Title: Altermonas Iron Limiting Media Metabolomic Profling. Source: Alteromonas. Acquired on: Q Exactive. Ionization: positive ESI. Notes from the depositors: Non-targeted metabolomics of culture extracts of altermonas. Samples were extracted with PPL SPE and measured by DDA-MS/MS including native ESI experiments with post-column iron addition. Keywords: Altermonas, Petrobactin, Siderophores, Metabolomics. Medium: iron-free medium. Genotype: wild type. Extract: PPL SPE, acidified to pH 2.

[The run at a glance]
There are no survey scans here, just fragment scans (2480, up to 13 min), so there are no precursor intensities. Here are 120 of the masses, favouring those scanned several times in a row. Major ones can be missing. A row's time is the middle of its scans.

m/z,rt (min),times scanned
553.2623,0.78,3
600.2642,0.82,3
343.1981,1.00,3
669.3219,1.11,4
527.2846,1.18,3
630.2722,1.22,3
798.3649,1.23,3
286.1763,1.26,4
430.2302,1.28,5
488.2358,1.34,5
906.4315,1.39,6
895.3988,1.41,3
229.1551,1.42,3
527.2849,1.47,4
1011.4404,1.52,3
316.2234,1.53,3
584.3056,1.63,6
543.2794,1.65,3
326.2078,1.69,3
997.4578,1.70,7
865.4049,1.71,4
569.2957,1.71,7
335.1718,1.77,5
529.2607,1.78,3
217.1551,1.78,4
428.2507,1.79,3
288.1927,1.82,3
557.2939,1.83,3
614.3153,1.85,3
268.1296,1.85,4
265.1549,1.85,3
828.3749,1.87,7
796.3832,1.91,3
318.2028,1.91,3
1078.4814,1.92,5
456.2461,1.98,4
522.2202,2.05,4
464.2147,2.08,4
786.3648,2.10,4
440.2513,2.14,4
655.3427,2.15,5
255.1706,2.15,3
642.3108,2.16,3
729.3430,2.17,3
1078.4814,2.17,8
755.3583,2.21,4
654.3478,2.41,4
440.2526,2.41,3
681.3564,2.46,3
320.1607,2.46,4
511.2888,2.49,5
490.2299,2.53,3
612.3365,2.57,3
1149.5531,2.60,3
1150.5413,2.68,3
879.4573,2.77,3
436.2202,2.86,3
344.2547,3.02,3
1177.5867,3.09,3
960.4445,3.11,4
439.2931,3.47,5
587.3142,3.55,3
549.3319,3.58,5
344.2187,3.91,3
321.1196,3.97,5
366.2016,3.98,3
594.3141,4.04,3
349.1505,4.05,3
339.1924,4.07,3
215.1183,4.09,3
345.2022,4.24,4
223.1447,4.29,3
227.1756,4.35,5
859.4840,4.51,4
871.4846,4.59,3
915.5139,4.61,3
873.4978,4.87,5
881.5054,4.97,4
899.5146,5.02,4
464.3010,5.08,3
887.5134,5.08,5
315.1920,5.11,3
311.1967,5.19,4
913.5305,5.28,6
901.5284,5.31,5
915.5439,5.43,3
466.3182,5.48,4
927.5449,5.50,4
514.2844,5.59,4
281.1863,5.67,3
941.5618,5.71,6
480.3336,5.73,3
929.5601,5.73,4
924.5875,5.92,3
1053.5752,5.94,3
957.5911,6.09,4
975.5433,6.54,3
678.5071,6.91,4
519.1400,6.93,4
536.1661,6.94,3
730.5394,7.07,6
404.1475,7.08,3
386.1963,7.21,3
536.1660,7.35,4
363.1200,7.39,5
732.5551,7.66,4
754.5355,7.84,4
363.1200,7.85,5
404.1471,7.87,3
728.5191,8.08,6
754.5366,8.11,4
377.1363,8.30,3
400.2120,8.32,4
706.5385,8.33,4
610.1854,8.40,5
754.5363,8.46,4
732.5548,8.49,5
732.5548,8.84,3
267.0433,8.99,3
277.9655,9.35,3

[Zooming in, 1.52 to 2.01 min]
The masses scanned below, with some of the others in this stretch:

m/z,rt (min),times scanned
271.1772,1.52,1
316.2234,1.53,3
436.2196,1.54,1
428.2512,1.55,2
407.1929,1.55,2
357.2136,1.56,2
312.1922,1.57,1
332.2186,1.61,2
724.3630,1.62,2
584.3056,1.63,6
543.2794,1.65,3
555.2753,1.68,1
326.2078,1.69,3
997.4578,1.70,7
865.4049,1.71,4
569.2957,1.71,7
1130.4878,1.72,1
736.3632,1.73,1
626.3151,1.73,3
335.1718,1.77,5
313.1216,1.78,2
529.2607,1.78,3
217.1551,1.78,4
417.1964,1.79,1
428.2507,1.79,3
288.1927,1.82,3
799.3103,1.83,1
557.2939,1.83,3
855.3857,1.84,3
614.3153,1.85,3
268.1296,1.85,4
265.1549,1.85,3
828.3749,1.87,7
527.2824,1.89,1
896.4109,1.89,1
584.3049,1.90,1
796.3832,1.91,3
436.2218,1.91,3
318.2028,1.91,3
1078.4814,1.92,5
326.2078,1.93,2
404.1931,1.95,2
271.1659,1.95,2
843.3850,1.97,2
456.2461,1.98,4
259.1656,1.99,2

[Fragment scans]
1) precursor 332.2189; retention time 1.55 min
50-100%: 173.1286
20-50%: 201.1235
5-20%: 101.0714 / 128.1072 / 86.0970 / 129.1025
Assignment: C15H30N3O5+; most likely C15H29N3O5 as [M+H]+. No structure assigned. Estimated probability 0.98.
Structure candidates for C15H29N3O5 [M+H]+, most likely first:
  Thr-Val-Leu, CC(C)CC(NC(=O)C(NC(=O)C(N)C(C)O)C(C)C)C(=O)O, p=21%
  Thr-Val-Ile, CCC(C)C(NC(=O)C(NC(=O)C(N)C(C)O)C(C)C)C(=O)O, p=9%
  other, p=70%
Annotated peaks:
  86.0970 C5H12N+
  101.0714 C4H9N2O+
  128.1072 C7H14NO+
  129.1025 C6H13N2O+
  173.1286 C8H17N2O2+ (C7H13NO3 lost)
  201.1235 C9H17N2O3+ (C6H13NO2 lost)

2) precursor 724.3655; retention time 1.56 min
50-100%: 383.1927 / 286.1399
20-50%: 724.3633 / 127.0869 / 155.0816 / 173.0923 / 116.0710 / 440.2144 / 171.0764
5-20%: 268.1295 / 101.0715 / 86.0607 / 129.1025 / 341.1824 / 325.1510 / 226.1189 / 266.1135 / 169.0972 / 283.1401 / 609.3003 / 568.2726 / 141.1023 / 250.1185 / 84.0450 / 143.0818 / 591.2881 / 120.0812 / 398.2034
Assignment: Best ion formula, uncertain: C31H50N9O11+. Estimated probability 0.51.
Annotated peaks:
  84.0450 C4H6NO+
  86.0607 C4H8NO+
  101.0715 C4H9N2O+
  116.0710 C5H10NO2+
  120.0812 C8H10N+
  127.0869 C6H11N2O+
  129.1025 C6H13N2O+
  141.1023 C7H13N2O+
  143.0818 C6H11N2O2+
  155.0816 C7H11N2O2+
  169.0972 C8H13N2O2+
  171.0764 C7H11N2O3+
  173.0923 C7H13N2O3+
  226.1189 C10H16N3O3+
  250.1185 C12H16N3O3+
  266.1135 C12H16N3O4+
  268.1295 C12H18N3O4+
  286.1399 C12H20N3O5+
  568.2726 C24H38N7O9+ (C7H12N2O2 lost)
  591.2881 C26H39N8O8+ (C5H11NO3 lost)
  724.3633 C31H50N9O11+ precursor

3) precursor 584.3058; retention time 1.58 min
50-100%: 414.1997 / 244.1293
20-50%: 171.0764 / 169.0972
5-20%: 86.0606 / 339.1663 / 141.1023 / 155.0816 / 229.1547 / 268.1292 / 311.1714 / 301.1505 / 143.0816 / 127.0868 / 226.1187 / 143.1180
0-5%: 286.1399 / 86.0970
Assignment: Best ion formula, uncertain: C25H42N7O9+. Estimated probability 0.64.
Annotated peaks:
  86.0606 C4H8NO+
  86.0970 C5H12N+
  127.0868 C6H11N2O+
  141.1023 C7H13N2O+
  143.0816 C6H11N2O2+
  143.1180 C7H15N2O+
  155.0816 C7H11N2O2+
  169.0972 C8H13N2O2+
  171.0764 C7H11N2O3+
  226.1187 C10H16N3O3+
  229.1547 C11H21N2O3+
  244.1293 C10H18N3O4+
  268.1292 C12H18N3O4+
  286.1399 C12H20N3O5+
  414.1997 C17H28N5O7+ (C8H14N2O2 lost)

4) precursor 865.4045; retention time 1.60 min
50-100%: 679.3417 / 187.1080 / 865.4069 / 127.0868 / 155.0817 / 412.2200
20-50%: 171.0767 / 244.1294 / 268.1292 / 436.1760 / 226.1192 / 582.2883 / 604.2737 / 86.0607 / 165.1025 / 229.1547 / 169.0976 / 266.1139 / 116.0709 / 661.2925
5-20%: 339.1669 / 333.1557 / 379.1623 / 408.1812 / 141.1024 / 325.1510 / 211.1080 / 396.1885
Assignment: Best ion formula, uncertain: C42H57N8O12+. Another ion of the same compound would help confirm this. Estimated probability 0.51.
Annotated peaks:
  86.0607 C4H8NO+
  116.0709 C5H10NO2+
  127.0868 C6H11N2O+
  141.1024 C7H13N2O+
  155.0817 C7H11N2O2+
  165.1025 C9H13N2O+
  169.0976 C8H13N2O2+
  171.0767 C7H11N2O3+
  187.1080 C8H15N2O3+
  211.1080 C10H15N2O3+
  226.1192 C10H16N3O3+
  229.1547 C11H21N2O3+
  244.1294 C10H18N3O4+
  268.1292 C12H18N3O4+
  865.4069 C42H57N8O12+ precursor

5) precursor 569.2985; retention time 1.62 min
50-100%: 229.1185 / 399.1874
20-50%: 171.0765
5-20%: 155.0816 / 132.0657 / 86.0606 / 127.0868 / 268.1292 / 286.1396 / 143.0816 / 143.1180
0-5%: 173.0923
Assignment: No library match. Formula: undetermined. By mass alone: 171.0765 C7H11N2O3+, 143.0816 C6H11N2O2+, 132.0657 C5H10NO3+, 127.0868 C6H11N2O+, 86.0606 C4H8NO+.

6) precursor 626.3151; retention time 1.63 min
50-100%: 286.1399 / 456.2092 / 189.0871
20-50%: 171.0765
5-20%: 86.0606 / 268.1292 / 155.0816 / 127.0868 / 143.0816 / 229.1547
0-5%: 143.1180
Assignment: Best ion formula, uncertain: C27H44N7O10+. Estimated probability 0.66.
Annotated peaks:
  86.0606 C4H8NO+
  127.0868 C6H11N2O+
  143.0816 C6H11N2O2+
  143.1180 C7H15N2O+
  155.0816 C7H11N2O2+
  171.0765 C7H11N2O3+
  189.0871 C7H13N2O4+
  229.1547 C11H21N2O3+
  268.1292 C12H18N3O4+
  286.1399 C12H20N3O5+
  456.2092 C19H30N5O8+ (C8H14N2O2 lost)

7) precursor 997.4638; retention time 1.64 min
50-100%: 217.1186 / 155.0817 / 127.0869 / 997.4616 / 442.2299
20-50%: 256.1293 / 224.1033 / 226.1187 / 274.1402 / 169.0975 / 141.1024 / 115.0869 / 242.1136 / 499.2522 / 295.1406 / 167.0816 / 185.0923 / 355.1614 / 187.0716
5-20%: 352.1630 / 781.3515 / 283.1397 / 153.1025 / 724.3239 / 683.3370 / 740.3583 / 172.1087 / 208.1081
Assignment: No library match. Formula: undetermined. By mass alone: 169.0975 C8H13N2O2+, 155.0817 C7H11N2O2+, 153.1025 C8H13N2O+, 141.1024 C7H13N2O+, 127.0869 C6H11N2O+, 115.0869 C5H11N2O+.

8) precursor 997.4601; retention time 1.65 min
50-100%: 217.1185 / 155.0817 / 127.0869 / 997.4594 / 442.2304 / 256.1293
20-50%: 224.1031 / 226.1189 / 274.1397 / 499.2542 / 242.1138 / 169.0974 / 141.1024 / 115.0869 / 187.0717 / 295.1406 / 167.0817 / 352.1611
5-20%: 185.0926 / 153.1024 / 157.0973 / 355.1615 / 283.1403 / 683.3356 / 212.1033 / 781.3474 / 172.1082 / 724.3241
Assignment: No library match. Formula: undetermined. By mass alone: 172.1082 C7H14N3O2+, 155.0817 C7H11N2O2+, 127.0869 C6H11N2O+, 115.0869 C5H11N2O+.

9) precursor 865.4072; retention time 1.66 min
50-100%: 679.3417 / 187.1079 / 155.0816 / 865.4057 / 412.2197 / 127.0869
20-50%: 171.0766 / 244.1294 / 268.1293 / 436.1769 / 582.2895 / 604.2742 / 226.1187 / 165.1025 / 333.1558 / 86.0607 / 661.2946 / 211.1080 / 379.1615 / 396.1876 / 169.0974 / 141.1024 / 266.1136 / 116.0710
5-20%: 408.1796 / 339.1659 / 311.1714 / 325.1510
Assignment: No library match. Formula: undetermined. By mass alone: 171.0766 C7H11N2O3+, 165.1025 C9H13N2O+, 141.1024 C7H13N2O+, 127.0869 C6H11N2O+, 116.0710 C5H10NO2+, 86.0607 C4H8NO+.

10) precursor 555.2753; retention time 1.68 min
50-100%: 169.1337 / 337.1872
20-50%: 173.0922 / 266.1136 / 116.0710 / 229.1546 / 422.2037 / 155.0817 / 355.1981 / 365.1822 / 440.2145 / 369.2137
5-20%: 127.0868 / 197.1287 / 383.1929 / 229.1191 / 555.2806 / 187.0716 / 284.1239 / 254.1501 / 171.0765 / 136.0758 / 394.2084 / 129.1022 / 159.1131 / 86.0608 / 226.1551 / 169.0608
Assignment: Best ion formula, uncertain: C24H39N6O9+. Another ion of the same compound would help confirm this. Estimated probability 0.86.
Annotated peaks:
  86.0608 C4H8NO+
  116.0710 C5H10NO2+
  127.0868 C6H11N2O+
  129.1022 C6H13N2O+
  136.0758 C8H10NO+
  155.0817 C7H11N2O2+
  159.1131 C7H15N2O2+
  169.0608 C7H9N2O3+
  169.1337 C9H17N2O+
  171.0765 C7H11N2O3+
  173.0922 C7H13N2O3+
  187.0716 C7H11N2O4+
  197.1287 C10H17N2O2+
  226.1551 C11H20N3O2+
  229.1546 C11H21N2O3+
  254.1501 C12H20N3O3+
  266.1136 C12H16N3O4+
  284.1239 C12H18N3O5+
  383.1929 C17H27N4O6+ (C7H12N2O3 lost)
  422.2037 C19H28N5O6+ (C5H11NO3 lost)
  440.2145 C19H30N5O7+ (C5H9NO2 lost)
  555.2806 C24H39N6O9+ precursor

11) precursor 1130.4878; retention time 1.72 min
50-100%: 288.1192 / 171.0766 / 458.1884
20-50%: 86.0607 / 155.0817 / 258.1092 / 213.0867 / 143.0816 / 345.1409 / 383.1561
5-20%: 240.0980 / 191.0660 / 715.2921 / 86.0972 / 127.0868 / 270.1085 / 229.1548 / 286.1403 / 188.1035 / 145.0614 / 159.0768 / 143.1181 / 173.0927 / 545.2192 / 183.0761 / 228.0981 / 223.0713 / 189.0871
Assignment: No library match. Formula: undetermined. By mass alone: 171.0766 C7H11N2O3+, 159.0768 C6H11N2O3+, 143.1181 C7H15N2O+, 143.0816 C6H11N2O2+, 127.0868 C6H11N2O+, 86.0972 C5H12N+, 86.0607 C4H8NO+. Often a marker: 86.0972 (leucine or isoleucine immonium); isomers are possible.

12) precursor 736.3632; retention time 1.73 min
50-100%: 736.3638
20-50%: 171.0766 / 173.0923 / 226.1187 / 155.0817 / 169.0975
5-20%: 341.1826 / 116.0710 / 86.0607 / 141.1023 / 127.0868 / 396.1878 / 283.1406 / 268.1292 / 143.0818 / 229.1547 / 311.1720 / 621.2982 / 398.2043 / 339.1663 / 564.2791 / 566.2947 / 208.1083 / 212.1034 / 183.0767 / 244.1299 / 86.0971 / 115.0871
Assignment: C32H50N9O11+; most likely C32H49N9O11 as [M+H]+. No structure assigned. Estimated probability 0.93.
Annotated peaks:
  86.0607 C4H8NO+
  86.0971 C5H12N+
  115.0871 C5H11N2O+
  116.0710 C5H10NO2+
  127.0868 C6H11N2O+
  141.1023 C7H13N2O+
  143.0818 C6H11N2O2+
  155.0817 C7H11N2O2+
  169.0975 C8H13N2O2+
  171.0766 C7H11N2O3+
  173.0923 C7H13N2O3+
  183.0767 C8H11N2O3+
  208.1083 C10H14N3O2+
  212.1034 C9H14N3O3+
  226.1187 C10H16N3O3+
  229.1547 C11H21N2O3+
  268.1292 C12H18N3O4+
  621.2982 C27H41N8O9+ (C5H9NO2 lost)
  736.3638 C32H50N9O11+ precursor

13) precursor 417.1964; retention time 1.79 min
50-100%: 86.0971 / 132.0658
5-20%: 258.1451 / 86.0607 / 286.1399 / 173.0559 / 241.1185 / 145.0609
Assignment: C17H29N4O8+; most likely C17H28N4O8 as [M+H]+. No structure assigned. Estimated probability 1.00. Class: Carboxylic acids and derivatives.
Structure candidates for C17H28N4O8 [M+H]+, most likely first:
  CCC(C)C(NC(=O)C(CC(=O)O)NC(=O)CN)C(=O)N1CC(O)CC1C(=O)O (in silico), p=7%
  CC(C)CC(NC(=O)CNC(=O)C(N)CC(=O)O)C(=O)N1CC(O)CC1C(=O)O (in silico), p=7%
  CCC(C)C(NC(=O)CNC(=O)C(N)CC(=O)O)C(=O)N1CC(O)CC1C(=O)O (in silico), p=4%
  other, p=82%
Annotated peaks:
  86.0607 C4H8NO+
  86.0971 C5H12N+
  132.0658 C5H10NO3+
  145.0609 C5H9N2O3+
  173.0559 C6H9N2O4+
  241.1185 C11H17N2O4+ (C6H12N2O4 lost)
  258.1451 C11H20N3O4+ (C6H9NO4 lost)
  286.1399 C12H20N3O5+ (C5H9NO3 lost)

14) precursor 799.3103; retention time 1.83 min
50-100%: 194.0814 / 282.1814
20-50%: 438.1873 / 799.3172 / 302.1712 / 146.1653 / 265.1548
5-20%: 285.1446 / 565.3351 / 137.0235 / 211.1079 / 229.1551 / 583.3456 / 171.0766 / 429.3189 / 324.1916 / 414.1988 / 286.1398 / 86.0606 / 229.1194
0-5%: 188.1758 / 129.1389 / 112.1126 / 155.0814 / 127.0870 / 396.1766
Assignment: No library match. Formula: undetermined. By mass alone: 171.0766 C7H11N2O3+, 146.1653 C7H20N3+, 86.0606 C4H8NO+.

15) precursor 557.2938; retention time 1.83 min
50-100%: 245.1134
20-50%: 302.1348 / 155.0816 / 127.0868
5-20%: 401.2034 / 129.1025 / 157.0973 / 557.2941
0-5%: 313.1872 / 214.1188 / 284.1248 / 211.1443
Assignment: C24H41N6O9+; most likely C24H40N6O9 as [M+H]+. No structure assigned. Estimated probability 0.98. Class: Polypeptides.
Structure candidates for C24H40N6O9 [M+H]+, most likely first:
  CC(C)C(NC(=O)CN)C(=O)NC(C(=O)NCC(=O)N1CCCC1C(=O)NC(CCC(=O)O)C(=O)O)C(C)C (in silico), p=13%
  CC(C)C(N)C(=O)NCC(=O)NC(C(=O)NCC(=O)N1CCCC1C(=O)NC(CCC(=O)O)C(=O)O)C(C)C (in silico), p=4%
  other, p=83%
Annotated peaks:
  127.0868 C6H11N2O+
  129.1025 C6H13N2O+
  155.0816 C7H11N2O2+
  157.0973 C7H13N2O2+
  211.1443 C11H19N2O2+
  214.1188 C9H16N3O3+
  245.1134 C10H17N2O5+
  284.1248 C12H18N3O5+
  302.1348 C12H20N3O6+
  401.2034 C17H29N4O7+ (C7H12N2O2 lost)
  557.2941 C24H41N6O9+ precursor

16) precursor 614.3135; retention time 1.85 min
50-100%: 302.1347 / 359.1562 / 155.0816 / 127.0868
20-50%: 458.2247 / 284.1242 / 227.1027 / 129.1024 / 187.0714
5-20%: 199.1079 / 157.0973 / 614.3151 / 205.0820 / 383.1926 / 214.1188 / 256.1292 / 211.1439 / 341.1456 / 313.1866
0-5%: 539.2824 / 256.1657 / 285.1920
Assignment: C26H44N7O10+; most likely C26H43N7O10 as [M+H]+. No structure assigned. Estimated probability 0.94. Class: Polypeptides.
Annotated peaks:
  127.0868 C6H11N2O+
  129.1024 C6H13N2O+
  155.0816 C7H11N2O2+
  157.0973 C7H13N2O2+
  187.0714 C7H11N2O4+
  199.1079 C9H15N2O3+
  205.0820 C7H13N2O5+
  211.1439 C11H19N2O2+
  214.1188 C9H16N3O3+
  227.1027 C10H15N2O4+
  256.1292 C11H18N3O4+
  256.1657 C12H22N3O3+
  284.1242 C12H18N3O5+
  285.1920 C13H25N4O3+
  302.1347 C12H20N3O6+
  359.1562 C14H23N4O7+
  458.2247 C19H32N5O8+ (C7H12N2O2 lost)
  539.2824 C24H39N6O8+ (C2H5NO2 lost)
  614.3151 C26H44N7O10+ precursor

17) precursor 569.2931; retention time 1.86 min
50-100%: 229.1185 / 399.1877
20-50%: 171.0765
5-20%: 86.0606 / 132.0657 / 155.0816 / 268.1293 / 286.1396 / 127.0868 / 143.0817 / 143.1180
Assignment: C25H41N6O9+; most likely C25H40N6O9 as [M+H]+. No structure assigned. Estimated probability 0.91.
Structure candidates for C25H40N6O9 [M+H]+, most likely first:
  CC(C)CC(NC(=O)CN)C(=O)N1CC(O)CC1C(=O)NCC(=O)N1CCCC1C(=O)N1CC(O)CC1C(=O)O (in silico), p=8%
  CCC(C)C(NC(=O)CN)C(=O)N1CC(O)CC1C(=O)NCC(=O)N1CCCC1C(=O)N1CC(O)CC1C(=O)O (in silico), p=3%
  other, p=89%
Annotated peaks:
  86.0606 C4H8NO+
  127.0868 C6H11N2O+
  132.0657 C5H10NO3+
  143.0817 C6H11N2O2+
  143.1180 C7H15N2O+
  155.0816 C7H11N2O2+
  171.0765 C7H11N2O3+
  229.1185 C10H17N2O4+
  268.1293 C12H18N3O4+
  286.1396 C12H20N3O5+
  399.1877 C17H27N4O7+ (C8H14N2O2 lost)

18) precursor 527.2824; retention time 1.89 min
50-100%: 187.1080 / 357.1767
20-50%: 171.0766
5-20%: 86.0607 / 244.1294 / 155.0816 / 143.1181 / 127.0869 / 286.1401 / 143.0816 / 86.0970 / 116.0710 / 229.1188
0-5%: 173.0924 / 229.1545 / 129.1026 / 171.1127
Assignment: C23H39N6O8+; most likely C23H38N6O8 as [M+H]+. No structure assigned. Estimated probability 0.97.
Structure candidates for C23H38N6O8 [M+H]+, most likely first:
  CC(C)CC(NC(=O)CN)C(=O)N1CC(O)CC1C(=O)NCC(=O)N1CCCC1C(=O)NC(C)C(=O)O (in silico), p=8%
  CCC(C)C(NC(=O)CN)C(=O)N1CC(O)CC1C(=O)NCC(=O)N1CCCC1C(=O)NC(C)C(=O)O (in silico), p=4%
  other, p=88%
Annotated peaks:
  86.0607 C4H8NO+
  86.0970 C5H12N+
  116.0710 C5H10NO2+
  127.0869 C6H11N2O+
  129.1026 C6H13N2O+
  143.0816 C6H11N2O2+
  143.1181 C7H15N2O+
  155.0816 C7H11N2O2+
  171.0766 C7H11N2O3+
  171.1127 C8H15N2O2+
  173.0924 C7H13N2O3+
  187.1080 C8H15N2O3+
  229.1545 C11H21N2O3+
  244.1294 C10H18N3O4+
  286.1401 C12H20N3O5+
  357.1767 C15H25N4O6+ (C8H14N2O2 lost)

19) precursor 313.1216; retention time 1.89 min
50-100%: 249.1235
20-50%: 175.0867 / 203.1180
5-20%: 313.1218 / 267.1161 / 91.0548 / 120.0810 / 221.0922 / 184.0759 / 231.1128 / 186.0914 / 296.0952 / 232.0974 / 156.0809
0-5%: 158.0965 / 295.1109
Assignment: C14H21N2O4S+; most likely C14H20N2O4S as [M+H]+. No structure assigned. Estimated probability 0.97. Class: Carboxylic acids and derivatives.
Structure candidates for C14H20N2O4S [M+H]+, most likely first:
  CS(=O)CCC(N)C(=O)NC(Cc1ccccc1)C(=O)O (in silico), p=22%
  other, p=78%
Annotated peaks:
  91.0548 C7H7+
  120.0810 C8H10N+ (C6H11NO4S lost)
  156.0809 C11H10N+
  158.0965 C11H12N+ (C3H9NO4S lost)
  175.0867 C10H11N2O+ (C4H10O3S lost)
  184.0759 C12H10NO+
  186.0914 C12H12NO+
  203.1180 C12H15N2O+ (C2H6O3S lost)
  221.0922 C11H13N2O3+ (C3H8OS lost)
  231.1128 C13H15N2O2+
  232.0974 C13H14NO3+
  249.1235 C13H17N2O3+ (CH4OS lost)
  267.1161 C13H19N2O2S+ (CH2O2 lost)
  295.1109 C14H19N2O3S+ (H2O lost)
  296.0952 C14H18NO4S+ (NH3 lost)
  313.1218 C14H21N2O4S+ precursor

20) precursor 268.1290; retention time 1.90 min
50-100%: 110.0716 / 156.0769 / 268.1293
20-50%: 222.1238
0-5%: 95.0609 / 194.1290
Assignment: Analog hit: C4:0 N-Acyl Histidine | CCCC(=O)NC(Cc1c[nH]cn1)C(=O)O | [M+H]+ | delta +42.0106 | +C2H2O. So [M+H]+ of C12H17N3O4.
Annotated peaks:
  95.0609 C5H7N2+ (C7H11NO4 lost)
  110.0716 C5H8N3+ (C7H10O4 lost)
  156.0769 C6H10N3O2+ (C6H8O2 lost)
  222.1238 C11H16N3O2+ (CH2O2 lost)
  268.1293 C12H18N3O4+ precursor

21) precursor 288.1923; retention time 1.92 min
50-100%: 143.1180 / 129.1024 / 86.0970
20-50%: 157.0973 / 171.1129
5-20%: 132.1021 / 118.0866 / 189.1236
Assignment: C13H26N3O4+; most likely C13H25N3O4 as [M+H]+. No structure assigned. Estimated probability 0.98.
Structure candidates for C13H25N3O4 [M+H]+, most likely first:
  Gly-Val-Leu, CC(C)CC(NC(=O)C(NC(=O)CN)C(C)C)C(=O)O, p=10%
  Gly-Leu-Val, CC(C)CC(NC(=O)CN)C(=O)NC(C(=O)O)C(C)C, p=8%
  Leu-Gly-Val, CC(C)CC(N)C(=O)NCC(=O)NC(C(=O)O)C(C)C, p=7%
  Gly-Ile-Val, CCC(C)C(NC(=O)CN)C(=O)NC(C(=O)O)C(C)C, p=6%
  Gly-Val-Ile, CCC(C)C(NC(=O)C(NC(=O)CN)C(C)C)C(=O)O, p=5%
  other, p=64%
Annotated peaks:
  86.0970 C5H12N+
  118.0866 C5H12NO2+ (C8H14N2O2 lost)
  129.1024 C6H13N2O+ (C7H13NO3 lost)
  132.1021 C6H14NO2+ (C7H12N2O2 lost)
  143.1180 C7H15N2O+ (C6H11NO3 lost)
  157.0973 C7H13N2O2+ (C6H13NO2 lost)
  171.1129 C8H15N2O2+ (C5H11NO2 lost)
  189.1236 C8H17N2O3+ (C5H9NO lost)

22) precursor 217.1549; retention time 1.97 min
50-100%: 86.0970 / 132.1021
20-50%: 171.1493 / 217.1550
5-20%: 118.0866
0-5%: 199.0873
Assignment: C10H21N2O3+; most likely C10H20N2O3 as [M+H]+. No structure assigned. Estimated probability 0.97.
Annotated peaks:
  86.0970 C5H12N+ (C5H9NO3 lost)
  118.0866 C5H12NO2+ (C5H9NO lost)
  132.1021 C6H14NO2+ (C4H7NO lost)
  171.1493 C9H19N2O+ (CH2O2 lost)
  217.1550 C10H21N2O3+ precursor

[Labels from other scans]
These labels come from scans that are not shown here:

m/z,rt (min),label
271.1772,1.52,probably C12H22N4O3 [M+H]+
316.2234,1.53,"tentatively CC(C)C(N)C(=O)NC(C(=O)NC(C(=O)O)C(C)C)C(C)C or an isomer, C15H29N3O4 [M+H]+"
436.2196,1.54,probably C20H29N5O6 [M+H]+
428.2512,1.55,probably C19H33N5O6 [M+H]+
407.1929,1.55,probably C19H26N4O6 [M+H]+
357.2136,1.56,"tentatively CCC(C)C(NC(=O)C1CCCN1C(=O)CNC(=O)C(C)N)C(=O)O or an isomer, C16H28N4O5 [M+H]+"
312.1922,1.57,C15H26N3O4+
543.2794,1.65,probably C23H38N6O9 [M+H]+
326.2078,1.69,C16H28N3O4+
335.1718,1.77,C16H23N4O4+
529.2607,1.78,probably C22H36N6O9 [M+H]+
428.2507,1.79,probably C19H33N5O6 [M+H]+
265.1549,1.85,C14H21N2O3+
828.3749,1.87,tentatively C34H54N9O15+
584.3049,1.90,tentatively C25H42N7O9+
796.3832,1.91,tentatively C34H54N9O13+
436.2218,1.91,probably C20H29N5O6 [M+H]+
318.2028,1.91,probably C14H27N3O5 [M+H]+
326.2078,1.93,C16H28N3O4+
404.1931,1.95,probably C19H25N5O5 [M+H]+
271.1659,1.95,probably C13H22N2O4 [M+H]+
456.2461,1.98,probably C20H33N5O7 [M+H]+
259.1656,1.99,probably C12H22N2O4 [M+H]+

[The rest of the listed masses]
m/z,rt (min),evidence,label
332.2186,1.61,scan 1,probably C15H29N3O5 [M+H]+
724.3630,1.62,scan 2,tentatively C31H50N9O11+
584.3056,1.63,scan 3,tentatively C25H42N7O9+
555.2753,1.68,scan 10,tentatively C24H39N6O9+
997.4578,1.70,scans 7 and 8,not assigned
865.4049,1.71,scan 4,tentatively C42H57N8O12+
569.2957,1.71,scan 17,probably C25H40N6O9 [M+H]+
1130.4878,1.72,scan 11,not assigned
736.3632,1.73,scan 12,probably C32H49N9O11 [M+H]+
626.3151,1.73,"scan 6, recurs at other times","tentatively C27H44N7O10+ (perhaps background, or a peak's tail)"
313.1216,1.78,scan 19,probably C14H20N2O4S [M+H]+
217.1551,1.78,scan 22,probably C10H20N2O3 [M+H]+
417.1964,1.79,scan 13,probably C17H28N4O8 [M+H]+
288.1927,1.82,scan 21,probably C13H25N3O4 [M+H]+
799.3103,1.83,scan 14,not assigned
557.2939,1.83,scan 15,probably C24H40N6O9 [M+H]+
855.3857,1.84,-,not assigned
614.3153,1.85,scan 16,probably C26H43N7O10 [M+H]+
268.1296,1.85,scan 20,probably C12H17N3O4 [M+H]+
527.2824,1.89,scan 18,probably C23H38N6O8 [M+H]+
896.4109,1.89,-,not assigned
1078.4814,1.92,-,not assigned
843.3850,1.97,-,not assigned